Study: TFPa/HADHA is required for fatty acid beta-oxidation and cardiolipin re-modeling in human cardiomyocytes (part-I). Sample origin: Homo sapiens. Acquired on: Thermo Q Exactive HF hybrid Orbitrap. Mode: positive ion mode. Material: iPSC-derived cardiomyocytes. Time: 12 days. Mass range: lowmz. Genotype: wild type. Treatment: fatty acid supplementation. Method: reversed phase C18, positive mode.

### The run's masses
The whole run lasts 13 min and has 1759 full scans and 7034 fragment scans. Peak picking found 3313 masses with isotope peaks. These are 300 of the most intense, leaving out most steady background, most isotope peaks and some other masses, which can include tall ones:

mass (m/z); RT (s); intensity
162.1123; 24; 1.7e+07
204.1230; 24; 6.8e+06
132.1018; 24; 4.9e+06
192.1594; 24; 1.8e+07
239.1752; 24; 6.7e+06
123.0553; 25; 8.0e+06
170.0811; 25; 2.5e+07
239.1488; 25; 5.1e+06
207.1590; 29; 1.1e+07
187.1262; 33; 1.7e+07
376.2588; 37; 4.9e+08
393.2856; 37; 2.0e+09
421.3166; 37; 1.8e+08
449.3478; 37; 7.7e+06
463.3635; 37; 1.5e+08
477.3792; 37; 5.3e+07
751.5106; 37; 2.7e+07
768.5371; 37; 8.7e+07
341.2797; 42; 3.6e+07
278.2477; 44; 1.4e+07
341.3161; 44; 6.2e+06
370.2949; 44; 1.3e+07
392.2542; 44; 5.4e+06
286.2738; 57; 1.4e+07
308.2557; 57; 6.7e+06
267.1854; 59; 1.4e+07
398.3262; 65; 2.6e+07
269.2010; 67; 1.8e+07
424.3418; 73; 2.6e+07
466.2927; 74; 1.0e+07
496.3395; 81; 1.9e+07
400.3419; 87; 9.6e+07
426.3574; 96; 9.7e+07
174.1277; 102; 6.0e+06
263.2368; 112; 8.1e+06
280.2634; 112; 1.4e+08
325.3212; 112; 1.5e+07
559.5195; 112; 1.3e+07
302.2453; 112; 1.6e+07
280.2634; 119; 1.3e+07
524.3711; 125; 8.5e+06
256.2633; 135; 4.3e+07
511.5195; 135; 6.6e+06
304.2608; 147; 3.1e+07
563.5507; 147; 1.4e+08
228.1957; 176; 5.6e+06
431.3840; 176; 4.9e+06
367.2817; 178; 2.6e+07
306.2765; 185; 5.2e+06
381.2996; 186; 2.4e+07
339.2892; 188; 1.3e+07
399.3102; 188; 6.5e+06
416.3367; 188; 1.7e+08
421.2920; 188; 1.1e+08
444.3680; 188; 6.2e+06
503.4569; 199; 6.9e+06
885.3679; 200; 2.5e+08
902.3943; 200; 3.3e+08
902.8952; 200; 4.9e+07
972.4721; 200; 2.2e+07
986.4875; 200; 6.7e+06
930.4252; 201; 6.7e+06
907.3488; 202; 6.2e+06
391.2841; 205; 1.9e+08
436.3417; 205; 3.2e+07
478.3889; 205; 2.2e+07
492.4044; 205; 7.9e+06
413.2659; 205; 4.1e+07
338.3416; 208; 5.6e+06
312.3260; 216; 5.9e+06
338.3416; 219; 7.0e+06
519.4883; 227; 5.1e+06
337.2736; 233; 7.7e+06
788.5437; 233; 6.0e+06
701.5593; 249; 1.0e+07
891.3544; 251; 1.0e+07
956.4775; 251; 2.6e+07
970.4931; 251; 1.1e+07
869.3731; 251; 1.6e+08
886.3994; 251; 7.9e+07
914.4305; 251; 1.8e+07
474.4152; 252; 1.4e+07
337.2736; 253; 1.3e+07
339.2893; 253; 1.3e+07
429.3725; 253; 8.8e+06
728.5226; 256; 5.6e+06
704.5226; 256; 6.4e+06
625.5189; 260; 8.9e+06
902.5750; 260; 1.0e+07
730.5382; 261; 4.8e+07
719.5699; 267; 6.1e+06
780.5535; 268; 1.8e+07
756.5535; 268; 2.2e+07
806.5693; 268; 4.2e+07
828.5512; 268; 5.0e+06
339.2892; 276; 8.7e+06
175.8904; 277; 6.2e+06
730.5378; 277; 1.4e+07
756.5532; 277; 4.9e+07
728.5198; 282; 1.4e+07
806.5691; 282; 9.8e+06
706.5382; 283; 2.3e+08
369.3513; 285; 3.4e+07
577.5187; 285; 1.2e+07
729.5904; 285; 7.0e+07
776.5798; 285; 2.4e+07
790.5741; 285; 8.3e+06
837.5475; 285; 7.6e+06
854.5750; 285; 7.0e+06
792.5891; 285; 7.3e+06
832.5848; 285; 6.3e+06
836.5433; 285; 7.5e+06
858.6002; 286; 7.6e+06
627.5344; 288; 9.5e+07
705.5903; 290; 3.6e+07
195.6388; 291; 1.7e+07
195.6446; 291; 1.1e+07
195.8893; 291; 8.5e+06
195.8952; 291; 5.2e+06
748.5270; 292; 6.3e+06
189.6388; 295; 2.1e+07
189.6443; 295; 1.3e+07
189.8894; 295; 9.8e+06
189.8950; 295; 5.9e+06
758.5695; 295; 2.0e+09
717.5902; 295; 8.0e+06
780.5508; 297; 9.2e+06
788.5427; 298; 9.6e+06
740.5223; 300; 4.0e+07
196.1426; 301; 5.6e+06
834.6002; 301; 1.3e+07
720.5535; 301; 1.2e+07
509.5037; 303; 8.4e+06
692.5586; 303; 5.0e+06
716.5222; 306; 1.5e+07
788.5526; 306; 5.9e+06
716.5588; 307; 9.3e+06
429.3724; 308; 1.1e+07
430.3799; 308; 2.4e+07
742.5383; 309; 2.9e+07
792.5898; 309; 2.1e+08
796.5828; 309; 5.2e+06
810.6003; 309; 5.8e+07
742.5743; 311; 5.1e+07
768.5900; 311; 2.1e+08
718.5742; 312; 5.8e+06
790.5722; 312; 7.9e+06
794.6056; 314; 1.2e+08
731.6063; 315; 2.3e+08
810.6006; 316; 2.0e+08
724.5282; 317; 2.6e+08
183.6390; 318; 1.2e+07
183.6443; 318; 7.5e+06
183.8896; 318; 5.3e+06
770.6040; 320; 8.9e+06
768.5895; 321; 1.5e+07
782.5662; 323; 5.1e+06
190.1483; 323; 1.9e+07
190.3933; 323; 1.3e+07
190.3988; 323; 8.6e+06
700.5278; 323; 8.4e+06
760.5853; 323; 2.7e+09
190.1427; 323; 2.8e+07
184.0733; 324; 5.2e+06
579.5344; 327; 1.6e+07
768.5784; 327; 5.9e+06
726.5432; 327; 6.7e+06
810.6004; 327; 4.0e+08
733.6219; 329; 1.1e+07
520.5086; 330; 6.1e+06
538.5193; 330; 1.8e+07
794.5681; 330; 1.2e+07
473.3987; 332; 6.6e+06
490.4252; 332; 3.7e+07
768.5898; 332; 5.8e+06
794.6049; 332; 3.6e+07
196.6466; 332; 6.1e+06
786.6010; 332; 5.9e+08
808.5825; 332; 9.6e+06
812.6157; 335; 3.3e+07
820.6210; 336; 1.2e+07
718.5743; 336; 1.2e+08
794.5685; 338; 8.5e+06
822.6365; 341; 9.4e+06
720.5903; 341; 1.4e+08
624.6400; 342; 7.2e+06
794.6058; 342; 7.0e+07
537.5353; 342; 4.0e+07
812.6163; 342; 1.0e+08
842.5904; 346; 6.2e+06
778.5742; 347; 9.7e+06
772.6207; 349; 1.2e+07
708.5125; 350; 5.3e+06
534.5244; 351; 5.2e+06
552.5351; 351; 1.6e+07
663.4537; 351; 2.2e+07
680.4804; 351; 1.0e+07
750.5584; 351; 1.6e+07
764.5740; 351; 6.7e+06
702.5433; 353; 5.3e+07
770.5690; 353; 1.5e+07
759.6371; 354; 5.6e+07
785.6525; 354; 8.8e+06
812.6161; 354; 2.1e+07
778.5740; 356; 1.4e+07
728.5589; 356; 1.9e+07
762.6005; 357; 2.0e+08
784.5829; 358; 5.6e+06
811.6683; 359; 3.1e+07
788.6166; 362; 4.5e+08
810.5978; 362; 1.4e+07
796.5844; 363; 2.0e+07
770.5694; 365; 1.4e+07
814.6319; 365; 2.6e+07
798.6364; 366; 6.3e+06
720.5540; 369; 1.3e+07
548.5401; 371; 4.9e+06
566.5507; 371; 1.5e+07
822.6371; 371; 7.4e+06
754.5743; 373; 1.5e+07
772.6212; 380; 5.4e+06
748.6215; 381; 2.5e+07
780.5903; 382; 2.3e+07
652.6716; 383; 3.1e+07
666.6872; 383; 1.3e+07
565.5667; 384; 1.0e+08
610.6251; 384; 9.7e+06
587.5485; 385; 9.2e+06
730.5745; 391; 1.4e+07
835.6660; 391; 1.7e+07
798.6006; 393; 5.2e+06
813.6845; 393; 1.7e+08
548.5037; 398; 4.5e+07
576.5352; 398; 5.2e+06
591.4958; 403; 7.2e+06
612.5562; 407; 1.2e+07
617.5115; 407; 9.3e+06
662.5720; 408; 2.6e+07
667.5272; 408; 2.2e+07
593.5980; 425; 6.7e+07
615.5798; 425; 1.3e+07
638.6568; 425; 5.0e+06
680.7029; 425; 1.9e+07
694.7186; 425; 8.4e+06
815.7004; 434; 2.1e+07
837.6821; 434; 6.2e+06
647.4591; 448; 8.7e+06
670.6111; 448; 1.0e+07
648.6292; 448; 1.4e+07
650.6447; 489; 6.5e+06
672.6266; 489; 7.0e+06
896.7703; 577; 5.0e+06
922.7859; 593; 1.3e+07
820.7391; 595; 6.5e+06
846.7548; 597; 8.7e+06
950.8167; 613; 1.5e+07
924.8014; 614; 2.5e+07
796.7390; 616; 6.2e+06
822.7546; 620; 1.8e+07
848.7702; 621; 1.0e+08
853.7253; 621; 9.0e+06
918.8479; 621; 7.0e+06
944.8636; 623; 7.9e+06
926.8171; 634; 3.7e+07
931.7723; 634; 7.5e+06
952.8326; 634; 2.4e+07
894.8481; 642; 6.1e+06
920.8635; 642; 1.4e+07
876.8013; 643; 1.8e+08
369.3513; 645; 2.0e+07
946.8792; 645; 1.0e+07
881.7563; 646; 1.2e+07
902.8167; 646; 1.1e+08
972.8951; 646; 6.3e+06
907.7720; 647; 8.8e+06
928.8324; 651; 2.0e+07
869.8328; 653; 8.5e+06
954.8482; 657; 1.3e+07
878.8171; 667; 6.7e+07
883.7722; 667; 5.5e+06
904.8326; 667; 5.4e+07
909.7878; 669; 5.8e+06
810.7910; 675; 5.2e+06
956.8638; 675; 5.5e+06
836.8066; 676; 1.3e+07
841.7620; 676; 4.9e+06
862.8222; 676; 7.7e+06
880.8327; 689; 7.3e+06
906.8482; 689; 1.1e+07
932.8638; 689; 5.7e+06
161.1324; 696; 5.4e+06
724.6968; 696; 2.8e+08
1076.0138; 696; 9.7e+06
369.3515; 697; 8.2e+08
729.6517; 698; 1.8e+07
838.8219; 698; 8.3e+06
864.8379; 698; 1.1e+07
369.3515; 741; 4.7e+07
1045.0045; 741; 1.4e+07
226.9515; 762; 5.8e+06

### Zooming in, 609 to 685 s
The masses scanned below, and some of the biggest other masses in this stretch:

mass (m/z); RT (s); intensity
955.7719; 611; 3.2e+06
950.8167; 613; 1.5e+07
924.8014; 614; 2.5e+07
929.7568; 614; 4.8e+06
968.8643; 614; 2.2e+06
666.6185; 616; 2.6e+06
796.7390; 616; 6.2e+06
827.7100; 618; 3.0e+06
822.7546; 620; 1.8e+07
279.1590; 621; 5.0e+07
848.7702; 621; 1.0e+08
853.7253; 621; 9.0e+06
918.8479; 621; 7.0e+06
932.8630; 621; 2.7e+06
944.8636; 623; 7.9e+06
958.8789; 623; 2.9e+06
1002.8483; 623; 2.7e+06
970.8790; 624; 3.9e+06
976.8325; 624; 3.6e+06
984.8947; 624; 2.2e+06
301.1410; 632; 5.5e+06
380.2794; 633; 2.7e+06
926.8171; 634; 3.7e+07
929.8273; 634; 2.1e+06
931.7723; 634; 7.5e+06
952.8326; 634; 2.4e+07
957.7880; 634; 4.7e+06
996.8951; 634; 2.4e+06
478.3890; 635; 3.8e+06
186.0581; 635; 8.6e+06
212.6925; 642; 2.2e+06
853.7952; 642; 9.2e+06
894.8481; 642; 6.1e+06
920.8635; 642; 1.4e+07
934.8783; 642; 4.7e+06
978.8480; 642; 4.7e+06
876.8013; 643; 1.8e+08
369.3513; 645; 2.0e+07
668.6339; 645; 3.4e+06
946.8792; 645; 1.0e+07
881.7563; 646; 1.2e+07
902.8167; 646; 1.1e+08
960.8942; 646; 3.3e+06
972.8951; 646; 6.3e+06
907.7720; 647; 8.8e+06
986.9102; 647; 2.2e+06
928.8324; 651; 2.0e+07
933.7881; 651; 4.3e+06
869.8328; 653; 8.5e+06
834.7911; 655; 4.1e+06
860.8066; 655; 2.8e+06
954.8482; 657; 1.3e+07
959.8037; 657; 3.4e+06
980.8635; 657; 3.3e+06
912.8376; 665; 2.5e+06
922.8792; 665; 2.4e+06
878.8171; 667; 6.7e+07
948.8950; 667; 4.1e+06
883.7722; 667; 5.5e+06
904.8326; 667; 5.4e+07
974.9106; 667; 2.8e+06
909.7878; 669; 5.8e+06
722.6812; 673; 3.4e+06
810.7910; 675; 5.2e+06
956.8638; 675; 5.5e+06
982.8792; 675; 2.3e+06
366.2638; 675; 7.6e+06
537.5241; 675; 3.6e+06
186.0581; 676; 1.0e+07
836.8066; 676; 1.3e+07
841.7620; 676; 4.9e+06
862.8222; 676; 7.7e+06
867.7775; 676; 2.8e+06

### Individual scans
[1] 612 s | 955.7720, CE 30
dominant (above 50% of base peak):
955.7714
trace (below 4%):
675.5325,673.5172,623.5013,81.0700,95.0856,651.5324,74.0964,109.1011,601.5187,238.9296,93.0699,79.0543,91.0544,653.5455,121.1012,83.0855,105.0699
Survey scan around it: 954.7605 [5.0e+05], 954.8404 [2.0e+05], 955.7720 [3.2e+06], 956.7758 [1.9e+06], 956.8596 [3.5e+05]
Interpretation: Likely formula C61H104O6 ([M+Na]+, ion C61H104NaO6+). Estimated probability 0.90. Class: Glycerolipids.
Annotated peaks:
  m/z 79.0543 C6H7+
  m/z 81.0700 C6H9+
  m/z 83.0855 C6H11+
  m/z 91.0544 C7H7+
  m/z 93.0699 C7H9+
  m/z 95.0856 C7H11+
  m/z 105.0699 C8H9+
  m/z 109.1011 C8H13+
  m/z 121.1012 C9H13+
  m/z 601.5187 C39H69O4+
  m/z 623.5013 C39H68NaO4+
  m/z 651.5324 C41H72NaO4+
  m/z 675.5325 C43H72NaO4+
  m/z 955.7714 precursor

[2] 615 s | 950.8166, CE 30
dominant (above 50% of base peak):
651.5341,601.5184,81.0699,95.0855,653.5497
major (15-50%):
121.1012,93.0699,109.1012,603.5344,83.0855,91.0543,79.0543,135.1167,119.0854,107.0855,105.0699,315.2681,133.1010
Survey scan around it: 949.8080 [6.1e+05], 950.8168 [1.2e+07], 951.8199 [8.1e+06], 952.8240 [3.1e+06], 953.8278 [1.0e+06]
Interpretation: Appears at about the same time as scan 1, and together they fit one molecule, C61H104O6, as [M+Na]+ there and [M+NH4]+ here. Lipid: TG 58:7 (C61H104O6, [M+NH4]+). Only the total of carbons and double bonds is known.
Annotated peaks:
  m/z 79.0543 C6H7+
  m/z 81.0699 C6H9+
  m/z 83.0855 C6H11+
  m/z 91.0543 C7H7+
  m/z 93.0699 C7H9+
  m/z 95.0855 C7H11+
  m/z 105.0699 C8H9+
  m/z 107.0855 C8H11+
  m/z 109.1012 C8H13+
  m/z 119.0854 C9H11+
  m/z 121.1012 C9H13+
  m/z 133.1010 C10H13+
  m/z 135.1167 C10H15+
  m/z 315.2681 C22H35O+
  m/z 601.5184 C39H69O4+
  m/z 603.5344 C39H71O4+
  m/z 651.5341 C43H71O4+
  m/z 653.5497 C43H73O4+

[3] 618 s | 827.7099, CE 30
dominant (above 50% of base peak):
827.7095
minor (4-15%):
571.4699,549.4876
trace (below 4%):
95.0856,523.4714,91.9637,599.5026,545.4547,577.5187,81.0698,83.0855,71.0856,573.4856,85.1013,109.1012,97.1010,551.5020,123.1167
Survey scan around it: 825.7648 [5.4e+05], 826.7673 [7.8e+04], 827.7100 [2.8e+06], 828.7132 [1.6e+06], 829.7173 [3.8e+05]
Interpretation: Likely formula C51H96O6 ([M+Na]+, ion C51H96NaO6+). Estimated probability 0.92.
Annotated peaks:
  m/z 71.0856 C5H11+
  m/z 81.0698 C6H9+
  m/z 83.0855 C6H11+
  m/z 85.1013 C6H13+
  m/z 95.0856 C7H11+
  m/z 97.1010 C7H13+
  m/z 109.1012 C8H13+
  m/z 123.1167 C9H15+
  m/z 523.4714 C33H63O4+
  m/z 545.4547 C33H62NaO4+
  m/z 549.4876 C35H65O4+
  m/z 571.4699 C35H64NaO4+
  m/z 573.4856 C35H66NaO4+
  m/z 577.5187 C37H69O4+
  m/z 599.5026 C37H68NaO4+
  m/z 827.7095 precursor

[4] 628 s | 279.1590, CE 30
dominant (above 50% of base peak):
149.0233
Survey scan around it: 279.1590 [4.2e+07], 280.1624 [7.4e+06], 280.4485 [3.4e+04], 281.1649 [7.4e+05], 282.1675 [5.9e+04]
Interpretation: Tentatively Dibutyl phthalate, CCCCOC(=O)c1ccccc1C(=O)OCCCC or a related isomer (C16H22O4, [M+H]+). Estimated probability 0.57.
Candidates for C16H22O4 [M+H]+, with the chance of each:
  Dibutyl phthalate, CCCCOC(=O)c1ccccc1C(=O)OCCCC, p=0.44
  Diisobutyl phthalate, CC(C)COC(=O)c1ccccc1C(=O)OCC(C)C, p=0.06
  Octyl hydrogen phthalate, CCCCCCCCOC(=O)c1ccccc1C(=O)O, p=0.05
  something else, p=0.45
Annotated peaks:
  m/z 149.0233 C8H5O3+

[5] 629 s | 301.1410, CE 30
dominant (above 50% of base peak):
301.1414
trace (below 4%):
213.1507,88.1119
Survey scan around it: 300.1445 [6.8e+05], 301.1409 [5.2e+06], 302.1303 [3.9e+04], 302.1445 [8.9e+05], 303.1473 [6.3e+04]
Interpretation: The ion is C16H22NaO4+. This ion alone may not settle the call.

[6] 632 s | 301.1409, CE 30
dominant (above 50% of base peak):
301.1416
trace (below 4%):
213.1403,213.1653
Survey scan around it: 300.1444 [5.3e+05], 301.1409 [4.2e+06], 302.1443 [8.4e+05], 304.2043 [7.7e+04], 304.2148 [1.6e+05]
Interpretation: The ion is C16H22NaO4+. This ion alone may not settle the call.

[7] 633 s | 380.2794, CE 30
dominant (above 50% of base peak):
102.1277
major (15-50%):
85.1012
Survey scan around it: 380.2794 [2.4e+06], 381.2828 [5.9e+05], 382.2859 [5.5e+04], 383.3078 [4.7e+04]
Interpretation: Ion formula probably C22H38NO4+. Estimated probability 0.88.
Annotated peaks:
  m/z 85.1012 C6H13+
  m/z 102.1277 C6H16N+

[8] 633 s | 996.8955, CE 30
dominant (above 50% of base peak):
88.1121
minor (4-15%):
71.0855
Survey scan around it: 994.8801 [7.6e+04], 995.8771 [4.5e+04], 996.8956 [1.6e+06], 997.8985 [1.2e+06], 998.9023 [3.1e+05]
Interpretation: Ion formula probably C64H118NO6+. Estimated probability 0.82.
Annotated peaks:
  m/z 71.0855 C5H11+

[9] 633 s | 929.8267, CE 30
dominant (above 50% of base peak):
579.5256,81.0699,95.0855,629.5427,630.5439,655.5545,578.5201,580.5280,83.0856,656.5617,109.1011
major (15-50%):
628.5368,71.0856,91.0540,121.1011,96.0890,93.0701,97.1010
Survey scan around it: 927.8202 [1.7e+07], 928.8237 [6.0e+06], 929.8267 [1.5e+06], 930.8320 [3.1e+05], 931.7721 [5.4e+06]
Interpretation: Fragments with one fitting formula: 121.1011 C9H13+, 109.1011 C8H13+, 97.1010 C7H13+, 95.0855 C7H11+, 93.0701 C7H9+, 91.0540 C7H7+, 83.0856 C6H11+, 81.0699 C6H9+, 71.0856 C5H11+. Commonly read as 91.0540 (benzyl or tropylium), though other structures fit. No formula scored well. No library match.

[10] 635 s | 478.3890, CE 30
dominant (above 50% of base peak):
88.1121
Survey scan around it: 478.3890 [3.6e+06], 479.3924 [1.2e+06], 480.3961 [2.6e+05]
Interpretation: Ion formula probably C29H52NO4+. Estimated probability 0.81.
Annotated peaks:
  m/z 88.1121 C5H14N+

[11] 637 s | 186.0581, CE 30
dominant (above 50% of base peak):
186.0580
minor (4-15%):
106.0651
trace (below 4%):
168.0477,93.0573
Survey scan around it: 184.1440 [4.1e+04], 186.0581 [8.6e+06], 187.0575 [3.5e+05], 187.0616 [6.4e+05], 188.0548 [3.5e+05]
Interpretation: Ion formula probably C8H12NO2S+. The call may need more than this one scan. Estimated probability 0.82.
Annotated peaks:
  m/z 93.0573 C6H7N+•
  m/z 106.0651 C7H8N+
  m/z 168.0477 C8H10NOS+
  m/z 186.0580 precursor

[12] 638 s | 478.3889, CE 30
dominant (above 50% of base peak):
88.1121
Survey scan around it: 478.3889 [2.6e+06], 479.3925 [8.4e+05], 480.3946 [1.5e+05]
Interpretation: Ion formula probably C29H52NO4+. Estimated probability 0.81.
Annotated peaks:
  m/z 88.1121 C5H14N+

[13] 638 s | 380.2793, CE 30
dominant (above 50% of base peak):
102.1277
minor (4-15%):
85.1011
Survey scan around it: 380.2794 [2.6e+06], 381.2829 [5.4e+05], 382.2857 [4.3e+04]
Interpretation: Ion formula probably C22H38NO4+. Estimated probability 0.82.
Annotated peaks:
  m/z 85.1011 C6H13+
  m/z 102.1277 C6H16N+

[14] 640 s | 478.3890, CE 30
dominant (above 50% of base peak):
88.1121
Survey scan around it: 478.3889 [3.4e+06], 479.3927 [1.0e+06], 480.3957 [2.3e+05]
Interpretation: The ion is C29H52NO4+. Estimated probability 0.93. Class: Steroids and steroid derivatives. This scan alone may not settle the call.
Annotated peaks:
  m/z 88.1121 C5H14N+

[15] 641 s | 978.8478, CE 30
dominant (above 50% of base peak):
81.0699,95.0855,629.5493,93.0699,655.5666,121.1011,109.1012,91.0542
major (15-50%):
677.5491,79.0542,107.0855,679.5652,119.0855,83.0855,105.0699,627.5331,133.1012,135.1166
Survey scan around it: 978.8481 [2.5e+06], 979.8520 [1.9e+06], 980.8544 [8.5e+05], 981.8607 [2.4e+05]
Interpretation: The ion is C63H112NO6+. Estimated probability 1.00.
Annotated peaks:
  m/z 79.0542 C6H7+
  m/z 81.0699 C6H9+
  m/z 83.0855 C6H11+
  m/z 91.0542 C7H7+
  m/z 93.0699 C7H9+
  m/z 95.0855 C7H11+
  m/z 105.0699 C8H9+
  m/z 107.0855 C8H11+
  m/z 109.1012 C8H13+
  m/z 119.0855 C9H11+
  m/z 121.1011 C9H13+
  m/z 133.1012 C10H13+
  m/z 135.1166 C10H15+
  m/z 627.5331 C41H71O4+
  m/z 629.5493 C41H73O4+
  m/z 655.5666 C43H75O4+
  m/z 677.5491 C45H73O4+
  m/z 679.5652 C45H75O4+

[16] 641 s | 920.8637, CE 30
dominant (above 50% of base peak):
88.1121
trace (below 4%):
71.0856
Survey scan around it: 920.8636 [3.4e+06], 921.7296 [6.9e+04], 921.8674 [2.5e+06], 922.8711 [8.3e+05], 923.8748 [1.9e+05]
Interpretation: Ion formula probably C58H114NO6+. Estimated probability 0.80.

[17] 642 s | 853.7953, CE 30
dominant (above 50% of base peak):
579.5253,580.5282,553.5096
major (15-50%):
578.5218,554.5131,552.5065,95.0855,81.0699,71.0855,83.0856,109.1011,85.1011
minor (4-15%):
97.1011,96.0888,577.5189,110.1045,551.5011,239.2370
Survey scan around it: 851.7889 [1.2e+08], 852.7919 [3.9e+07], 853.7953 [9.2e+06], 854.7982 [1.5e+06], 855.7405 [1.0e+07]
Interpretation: Fragments with one fitting formula: 109.1011 C8H13+, 97.1011 C7H13+, 95.0855 C7H11+, 85.1011 C6H13+, 83.0856 C6H11+, 81.0699 C6H9+, 71.0855 C5H11+. No formula scored well. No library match.

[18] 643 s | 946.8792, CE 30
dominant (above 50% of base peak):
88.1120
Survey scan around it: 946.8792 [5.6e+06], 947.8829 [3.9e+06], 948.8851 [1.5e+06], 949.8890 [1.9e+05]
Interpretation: Ion formula probably C60H116NO6+. Estimated probability 0.76.

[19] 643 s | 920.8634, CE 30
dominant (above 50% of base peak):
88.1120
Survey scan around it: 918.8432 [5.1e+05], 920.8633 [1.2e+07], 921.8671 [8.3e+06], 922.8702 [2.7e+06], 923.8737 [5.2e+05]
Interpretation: Ion formula probably C58H114NO6+. Estimated probability 0.80.

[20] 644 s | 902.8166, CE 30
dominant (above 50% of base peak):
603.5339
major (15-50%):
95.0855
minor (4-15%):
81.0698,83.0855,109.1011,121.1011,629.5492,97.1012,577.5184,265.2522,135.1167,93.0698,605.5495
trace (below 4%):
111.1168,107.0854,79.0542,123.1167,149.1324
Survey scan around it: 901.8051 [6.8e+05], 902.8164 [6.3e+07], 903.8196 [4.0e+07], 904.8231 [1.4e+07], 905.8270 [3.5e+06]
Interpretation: Lipid: TG 54:3 (C57H104O6, [M+NH4]+). Only the total of carbons and double bonds is known.
Annotated peaks:
  m/z 81.0698 C6H9+
  m/z 83.0855 C6H11+
  m/z 93.0698 C7H9+
  m/z 95.0855 C7H11+
  m/z 97.1012 C7H13+
  m/z 109.1011 C8H13+
  m/z 121.1011 C9H13+
  m/z 135.1167 C10H15+
  m/z 265.2522 C18H33O+
  m/z 577.5184 C37H69O4+
  m/z 603.5339 C39H71O4+
  m/z 605.5495 C39H73O4+
  m/z 629.5492 C41H73O4+

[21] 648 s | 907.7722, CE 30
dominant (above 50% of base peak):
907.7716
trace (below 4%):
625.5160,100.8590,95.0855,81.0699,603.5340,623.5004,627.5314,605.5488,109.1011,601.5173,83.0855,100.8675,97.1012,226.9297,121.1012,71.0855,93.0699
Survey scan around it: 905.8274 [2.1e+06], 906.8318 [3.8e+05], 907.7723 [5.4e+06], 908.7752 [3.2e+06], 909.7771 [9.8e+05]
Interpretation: Appears at about the same time as scan 20, and the two masses fit one molecule, C57H104O6, as [M+NH4]+ there and [M+Na]+ here. So this ion is probably C57H104NaO6+.
Annotated peaks:
  m/z 71.0855 C5H11+
  m/z 81.0699 C6H9+
  m/z 83.0855 C6H11+
  m/z 93.0699 C7H9+
  m/z 95.0855 C7H11+
  m/z 97.1012 C7H13+
  m/z 109.1011 C8H13+
  m/z 121.1012 C9H13+
  m/z 603.5340 C39H71O4+
  m/z 623.5004 C39H68NaO4+
  m/z 625.5160 C39H70NaO4+
  m/z 627.5314 C39H72NaO4+
  m/z 907.7716 precursor

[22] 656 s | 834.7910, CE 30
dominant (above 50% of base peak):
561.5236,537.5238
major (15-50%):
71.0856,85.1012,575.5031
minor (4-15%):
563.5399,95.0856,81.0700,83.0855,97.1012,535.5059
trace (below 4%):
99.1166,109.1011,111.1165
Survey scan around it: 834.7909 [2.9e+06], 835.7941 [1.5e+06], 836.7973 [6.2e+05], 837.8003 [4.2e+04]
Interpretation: Likely formula C53H100O5 ([M+NH4]+, ion C53H104NO5+). Estimated probability 0.99.
Annotated peaks:
  m/z 71.0856 C5H11+
  m/z 81.0700 C6H9+
  m/z 83.0855 C6H11+
  m/z 85.1012 C6H13+
  m/z 95.0856 C7H11+
  m/z 97.1012 C7H13+
  m/z 537.5238 C35H69O3+
  m/z 561.5236 C37H69O3+
  m/z 563.5399 C37H71O3+

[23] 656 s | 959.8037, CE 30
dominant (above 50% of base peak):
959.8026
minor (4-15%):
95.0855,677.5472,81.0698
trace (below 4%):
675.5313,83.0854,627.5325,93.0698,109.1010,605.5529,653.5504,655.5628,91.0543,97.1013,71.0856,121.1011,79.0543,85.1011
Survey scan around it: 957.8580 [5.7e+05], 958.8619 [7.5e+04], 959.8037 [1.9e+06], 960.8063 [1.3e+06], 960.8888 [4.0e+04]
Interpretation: Ion formula probably C61H108NaO6+.
Annotated peaks:
  m/z 71.0856 C5H11+
  m/z 79.0543 C6H7+
  m/z 81.0698 C6H9+
  m/z 83.0854 C6H11+
  m/z 85.1011 C6H13+
  m/z 91.0543 C7H7+
  m/z 93.0698 C7H9+
  m/z 95.0855 C7H11+
  m/z 97.1013 C7H13+
  m/z 109.1010 C8H13+
  m/z 121.1011 C9H13+
  m/z 627.5325 C39H72NaO4+
  m/z 653.5504 C43H73O4+
  m/z 655.5628 C41H76NaO4+
  m/z 675.5313 C43H72NaO4+
  m/z 677.5472 C43H74NaO4+
  m/z 959.8026 precursor

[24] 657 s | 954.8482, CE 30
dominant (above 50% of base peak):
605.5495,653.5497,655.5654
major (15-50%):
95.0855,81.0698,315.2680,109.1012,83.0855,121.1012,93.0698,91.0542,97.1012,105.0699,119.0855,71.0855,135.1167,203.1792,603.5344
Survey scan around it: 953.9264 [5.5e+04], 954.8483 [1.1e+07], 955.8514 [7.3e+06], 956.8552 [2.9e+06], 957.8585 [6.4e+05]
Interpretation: triacylglycerol; TG 58:5; C61H108O6; [M+NH4]+.
Annotated peaks:
  m/z 71.0855 C5H11+
  m/z 81.0698 C6H9+
  m/z 83.0855 C6H11+
  m/z 91.0542 C7H7+
  m/z 93.0698 C7H9+
  m/z 95.0855 C7H11+
  m/z 97.1012 C7H13+
  m/z 105.0699 C8H9+
  m/z 109.1012 C8H13+
  m/z 119.0855 C9H11+
  m/z 121.1012 C9H13+
  m/z 135.1167 C10H15+
  m/z 203.1792 C15H23+
  m/z 315.2680 C22H35O+
  m/z 603.5344 C39H71O4+
  m/z 605.5495 C39H73O4+
  m/z 653.5497 C43H73O4+
  m/z 655.5654 C43H75O4+

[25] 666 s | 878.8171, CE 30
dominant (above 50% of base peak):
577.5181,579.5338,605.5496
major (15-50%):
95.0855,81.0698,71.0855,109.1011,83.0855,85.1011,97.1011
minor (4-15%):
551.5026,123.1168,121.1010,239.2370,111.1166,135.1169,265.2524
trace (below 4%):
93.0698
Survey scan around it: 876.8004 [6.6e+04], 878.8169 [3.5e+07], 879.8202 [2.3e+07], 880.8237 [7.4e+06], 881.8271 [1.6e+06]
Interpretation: Level 3: TG 52:1 | C55H104O6 | [M+NH4]+. Only the total of carbons and double bonds is known.
Annotated peaks:
  m/z 71.0855 C5H11+
  m/z 81.0698 C6H9+
  m/z 83.0855 C6H11+
  m/z 85.1011 C6H13+
  m/z 95.0855 C7H11+
  m/z 97.1011 C7H13+
  m/z 109.1011 C8H13+
  m/z 111.1166 C8H15+
  m/z 121.1010 C9H13+
  m/z 123.1168 C9H15+
  m/z 135.1169 C10H15+
  m/z 239.2370 C16H31O+
  m/z 265.2524 C18H33O+
  m/z 551.5026 C35H67O4+
  m/z 577.5181 C37H69O4+
  m/z 579.5338 C37H71O4+
  m/z 605.5496 C39H73O4+

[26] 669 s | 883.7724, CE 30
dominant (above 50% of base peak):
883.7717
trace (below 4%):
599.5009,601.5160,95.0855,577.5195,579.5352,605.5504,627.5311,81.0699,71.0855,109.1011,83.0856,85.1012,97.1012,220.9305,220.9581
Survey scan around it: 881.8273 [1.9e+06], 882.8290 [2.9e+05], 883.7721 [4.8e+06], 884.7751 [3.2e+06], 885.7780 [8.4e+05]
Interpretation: Elutes with scan 25, and together they fit one molecule, C55H104O6, as [M+NH4]+ there and [M+Na]+ here. That would make the ion C55H104NaO6+.
Annotated peaks:
  m/z 71.0855 C5H11+
  m/z 81.0699 C6H9+
  m/z 83.0856 C6H11+
  m/z 85.1012 C6H13+
  m/z 95.0855 C7H11+
  m/z 97.1012 C7H13+
  m/z 109.1011 C8H13+
  m/z 577.5195 C37H69O4+
  m/z 579.5352 C37H71O4+
  m/z 599.5009 C37H68NaO4+
  m/z 601.5160 C37H70NaO4+
  m/z 605.5504 C39H73O4+
  m/z 627.5311 C39H72NaO4+
  m/z 883.7717 precursor

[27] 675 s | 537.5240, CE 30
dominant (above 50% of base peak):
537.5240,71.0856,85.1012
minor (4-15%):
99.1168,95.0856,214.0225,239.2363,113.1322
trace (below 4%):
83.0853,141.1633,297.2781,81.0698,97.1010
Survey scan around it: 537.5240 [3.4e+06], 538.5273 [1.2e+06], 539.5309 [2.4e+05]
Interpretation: Formula only (level 4): ion C35H69O3+; adduct uncertain.
Annotated peaks:
  m/z 71.0856 C5H11+
  m/z 83.0853 C6H11+
  m/z 85.1012 C6H13+
  m/z 95.0856 C7H11+
  m/z 99.1168 C7H15+
  m/z 113.1322 C8H17+
  m/z 239.2363 C16H31O+
  m/z 537.5240 precursor

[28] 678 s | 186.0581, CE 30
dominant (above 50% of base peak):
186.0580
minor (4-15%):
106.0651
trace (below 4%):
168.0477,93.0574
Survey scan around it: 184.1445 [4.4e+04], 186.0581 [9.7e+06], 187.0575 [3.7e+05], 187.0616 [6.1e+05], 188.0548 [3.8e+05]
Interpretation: Ion formula probably C8H12NO2S+. The call may need more than this one scan. Estimated probability 0.72.
Annotated peaks:
  m/z 93.0574 C6H7N+•
  m/z 106.0651 C7H8N+
  m/z 168.0477 C8H10NOS+
  m/z 186.0580 precursor

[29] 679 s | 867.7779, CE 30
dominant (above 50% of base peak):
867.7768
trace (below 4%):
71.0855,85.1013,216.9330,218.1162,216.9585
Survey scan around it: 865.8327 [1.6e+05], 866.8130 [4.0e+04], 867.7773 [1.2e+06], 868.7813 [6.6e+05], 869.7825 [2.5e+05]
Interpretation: Ion formula probably C55H104NaO5+.
Annotated peaks:
  m/z 71.0855 C5H11+
  m/z 85.1013 C6H13+
  m/z 867.7768 precursor

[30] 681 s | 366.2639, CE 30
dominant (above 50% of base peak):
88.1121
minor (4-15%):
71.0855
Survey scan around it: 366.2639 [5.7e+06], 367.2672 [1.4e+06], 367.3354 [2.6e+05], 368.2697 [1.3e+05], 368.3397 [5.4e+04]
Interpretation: Ion formula probably C21H36NO4+. Estimated probability 0.74.
Annotated peaks:
  m/z 71.0855 C5H11+
  m/z 88.1121 C5H14N+

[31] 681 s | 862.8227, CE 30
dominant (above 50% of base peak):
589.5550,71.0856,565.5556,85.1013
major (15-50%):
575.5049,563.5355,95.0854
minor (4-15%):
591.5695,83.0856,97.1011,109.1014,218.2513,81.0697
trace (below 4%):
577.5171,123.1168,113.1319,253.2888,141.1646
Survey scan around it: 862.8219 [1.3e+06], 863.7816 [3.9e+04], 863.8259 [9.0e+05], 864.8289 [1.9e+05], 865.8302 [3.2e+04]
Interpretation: Ion formula probably C55H108NO5+.
Annotated peaks:
  m/z 71.0856 C5H11+
  m/z 81.0697 C6H9+
  m/z 83.0856 C6H11+
  m/z 85.1013 C6H13+
  m/z 95.0854 C7H11+
  m/z 97.1011 C7H13+
  m/z 109.1014 C8H13+
  m/z 565.5556 C37H73O3+
  m/z 589.5550 C39H73O3+
  m/z 591.5695 C39H75O3+

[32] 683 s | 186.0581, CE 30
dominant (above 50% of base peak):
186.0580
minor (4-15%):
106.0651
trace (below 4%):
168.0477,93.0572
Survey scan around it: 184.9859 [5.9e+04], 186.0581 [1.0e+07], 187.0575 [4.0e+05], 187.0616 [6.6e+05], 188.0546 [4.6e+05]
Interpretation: Ion formula probably C8H12NO2S+. The call may need more than this one scan. Estimated probability 0.77.
Annotated peaks:
  m/z 93.0572 C6H7N+•
  m/z 106.0651 C7H8N+
  m/z 168.0477 C8H10NOS+
  m/z 186.0580 precursor

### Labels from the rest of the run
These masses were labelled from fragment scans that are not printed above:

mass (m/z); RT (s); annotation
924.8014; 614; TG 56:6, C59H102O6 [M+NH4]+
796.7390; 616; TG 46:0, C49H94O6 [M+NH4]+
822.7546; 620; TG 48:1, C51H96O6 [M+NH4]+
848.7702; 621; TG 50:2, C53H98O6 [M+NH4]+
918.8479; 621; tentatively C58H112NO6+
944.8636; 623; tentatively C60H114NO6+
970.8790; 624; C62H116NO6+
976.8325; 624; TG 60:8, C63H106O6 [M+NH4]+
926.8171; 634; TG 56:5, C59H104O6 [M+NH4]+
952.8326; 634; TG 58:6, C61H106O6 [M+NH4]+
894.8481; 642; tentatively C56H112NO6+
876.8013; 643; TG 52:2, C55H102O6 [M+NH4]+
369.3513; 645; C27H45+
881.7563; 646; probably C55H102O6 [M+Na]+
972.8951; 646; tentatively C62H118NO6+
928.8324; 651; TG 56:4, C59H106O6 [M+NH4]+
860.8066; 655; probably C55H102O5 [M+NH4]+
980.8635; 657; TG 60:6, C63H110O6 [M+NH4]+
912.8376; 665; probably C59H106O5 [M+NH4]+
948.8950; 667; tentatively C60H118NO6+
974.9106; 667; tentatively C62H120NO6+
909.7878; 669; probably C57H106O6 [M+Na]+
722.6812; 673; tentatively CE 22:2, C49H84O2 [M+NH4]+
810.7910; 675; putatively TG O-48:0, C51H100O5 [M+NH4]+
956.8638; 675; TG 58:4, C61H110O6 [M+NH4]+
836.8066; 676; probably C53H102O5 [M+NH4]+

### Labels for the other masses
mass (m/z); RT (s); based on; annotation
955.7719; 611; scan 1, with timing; probably [M+Na]+ of the molecule that gives 950.8167 (TG 58:7)
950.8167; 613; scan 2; TG 58:7, C61H104O6 [M+NH4]+
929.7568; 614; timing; probably [M+Na]+ of the molecule that gives 924.8014 (TG 56:6)
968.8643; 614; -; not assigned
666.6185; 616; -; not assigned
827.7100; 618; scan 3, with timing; probably [M+Na]+ of the molecule that gives 822.7546 (TG 48:1)
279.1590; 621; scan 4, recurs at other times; tentatively Dibutyl phthalate or an isomer, C16H22O4 [M+H]+, usually a lab contaminant (perhaps background, or a peak's tail)
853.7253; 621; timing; probably [M+Na]+ of the molecule that gives 848.7702 (TG 50:2)
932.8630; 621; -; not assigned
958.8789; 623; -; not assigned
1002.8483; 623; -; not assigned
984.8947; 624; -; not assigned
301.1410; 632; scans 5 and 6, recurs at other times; probably C16H22NaO4+ (perhaps background, or a peak's tail)
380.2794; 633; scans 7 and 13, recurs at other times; tentatively C22H38NO4+ (perhaps background, or a peak's tail)
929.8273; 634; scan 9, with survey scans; probably an isotope peak of 926.8171
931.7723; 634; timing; probably [M+Na]+ of the molecule that gives 926.8171 (TG 56:5)
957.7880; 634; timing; probably [M+Na]+ of the molecule that gives 952.8326 (TG 58:6)
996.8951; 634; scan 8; tentatively C64H118NO6+
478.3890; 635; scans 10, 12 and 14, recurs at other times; tentatively C29H52NO4+ (perhaps background, or a peak's tail)
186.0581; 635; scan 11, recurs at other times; tentatively C8H12NO2S+ (perhaps background, or a peak's tail)
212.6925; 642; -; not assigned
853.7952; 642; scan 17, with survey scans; probably an isotope peak of 850.7858
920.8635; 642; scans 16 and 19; tentatively C58H114NO6+
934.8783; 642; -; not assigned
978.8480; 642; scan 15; C63H112NO6+
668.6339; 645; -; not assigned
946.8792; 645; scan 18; tentatively C60H116NO6+
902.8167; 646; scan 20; TG 54:3, C57H104O6 [M+NH4]+
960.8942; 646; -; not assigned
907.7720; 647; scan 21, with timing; probably [M+Na]+ of the molecule that gives 902.8167 (TG 54:3)
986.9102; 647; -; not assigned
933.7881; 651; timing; probably [M+Na]+ of the molecule that gives 928.8324 (TG 56:4)
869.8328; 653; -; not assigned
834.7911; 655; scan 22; probably C53H100O5 [M+NH4]+
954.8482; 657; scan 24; TG 58:5, C61H108O6 [M+NH4]+
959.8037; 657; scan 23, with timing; probably [M+Na]+ of the molecule that gives 954.8482 (TG 58:5)
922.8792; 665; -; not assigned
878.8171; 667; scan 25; TG 52:1, C55H104O6 [M+NH4]+
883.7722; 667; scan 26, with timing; probably [M+Na]+ of the molecule that gives 878.8171 (TG 52:1)
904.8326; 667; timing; probably [M+NH4]+ of the molecule that gives 909.7878 (C57H106O6)
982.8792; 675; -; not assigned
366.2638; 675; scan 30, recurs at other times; tentatively C21H36NO4+ (perhaps background, or a peak's tail)
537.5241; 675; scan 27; C35H69O3+
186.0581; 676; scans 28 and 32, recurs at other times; tentatively C8H12NO2S+ (perhaps background, or a peak's tail)
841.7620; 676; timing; probably [M+Na]+ of the molecule that gives 836.8066 (C53H102O5)
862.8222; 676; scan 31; tentatively C55H108NO5+
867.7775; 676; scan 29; tentatively C55H104NaO5+

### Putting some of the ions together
- At 613 s, 2 masses probably come from one molecule, TG 58:7 (C61H104O6): 950.8167 [M+NH4]+ and 955.7719 [M+Na]+.
- At 614 s, 2 masses probably come from one molecule, TG 56:6 (C59H102O6): 924.8014 [M+NH4]+ and 929.7568 [M+Na]+.
- At 620 s, 2 masses probably come from one molecule, TG 48:1 (C51H96O6): 822.7546 [M+NH4]+ and 827.7100 [M+Na]+.
- At 621 s, 2 masses probably come from one molecule, TG 50:2 (C53H98O6): 848.7702 [M+NH4]+ and 853.7253 [M+Na]+.
- At 634 s, 2 masses probably come from one molecule, TG 56:5 (C59H104O6): 926.8171 [M+NH4]+ and 931.7723 [M+Na]+.
- At 634 s, 2 masses probably come from one molecule, TG 58:6 (C61H106O6): 952.8326 [M+NH4]+ and 957.7880 [M+Na]+.
- At 646 s, 2 masses probably come from one molecule, TG 54:3 (C57H104O6): 902.8167 [M+NH4]+ and 907.7720 [M+Na]+.
- At 651 s, 2 masses probably come from one molecule, TG 56:4 (C59H106O6): 928.8324 [M+NH4]+ and 933.7881 [M+Na]+.
- At 657 s, 2 masses probably come from one molecule, TG 58:5 (C61H108O6): 954.8482 [M+NH4]+ and 959.8037 [M+Na]+.
- At 667 s, 2 masses probably come from one molecule, TG 52:1 (C55H104O6): 878.8171 [M+NH4]+ and 883.7722 [M+Na]+.
- At 669 s, 2 masses probably come from one molecule, C57H106O6: 909.7878 [M+Na]+ and 904.8326 [M+NH4]+.
- At 676 s, 2 masses probably come from one molecule, C53H102O5: 836.8066 [M+NH4]+ and 841.7620 [M+Na]+.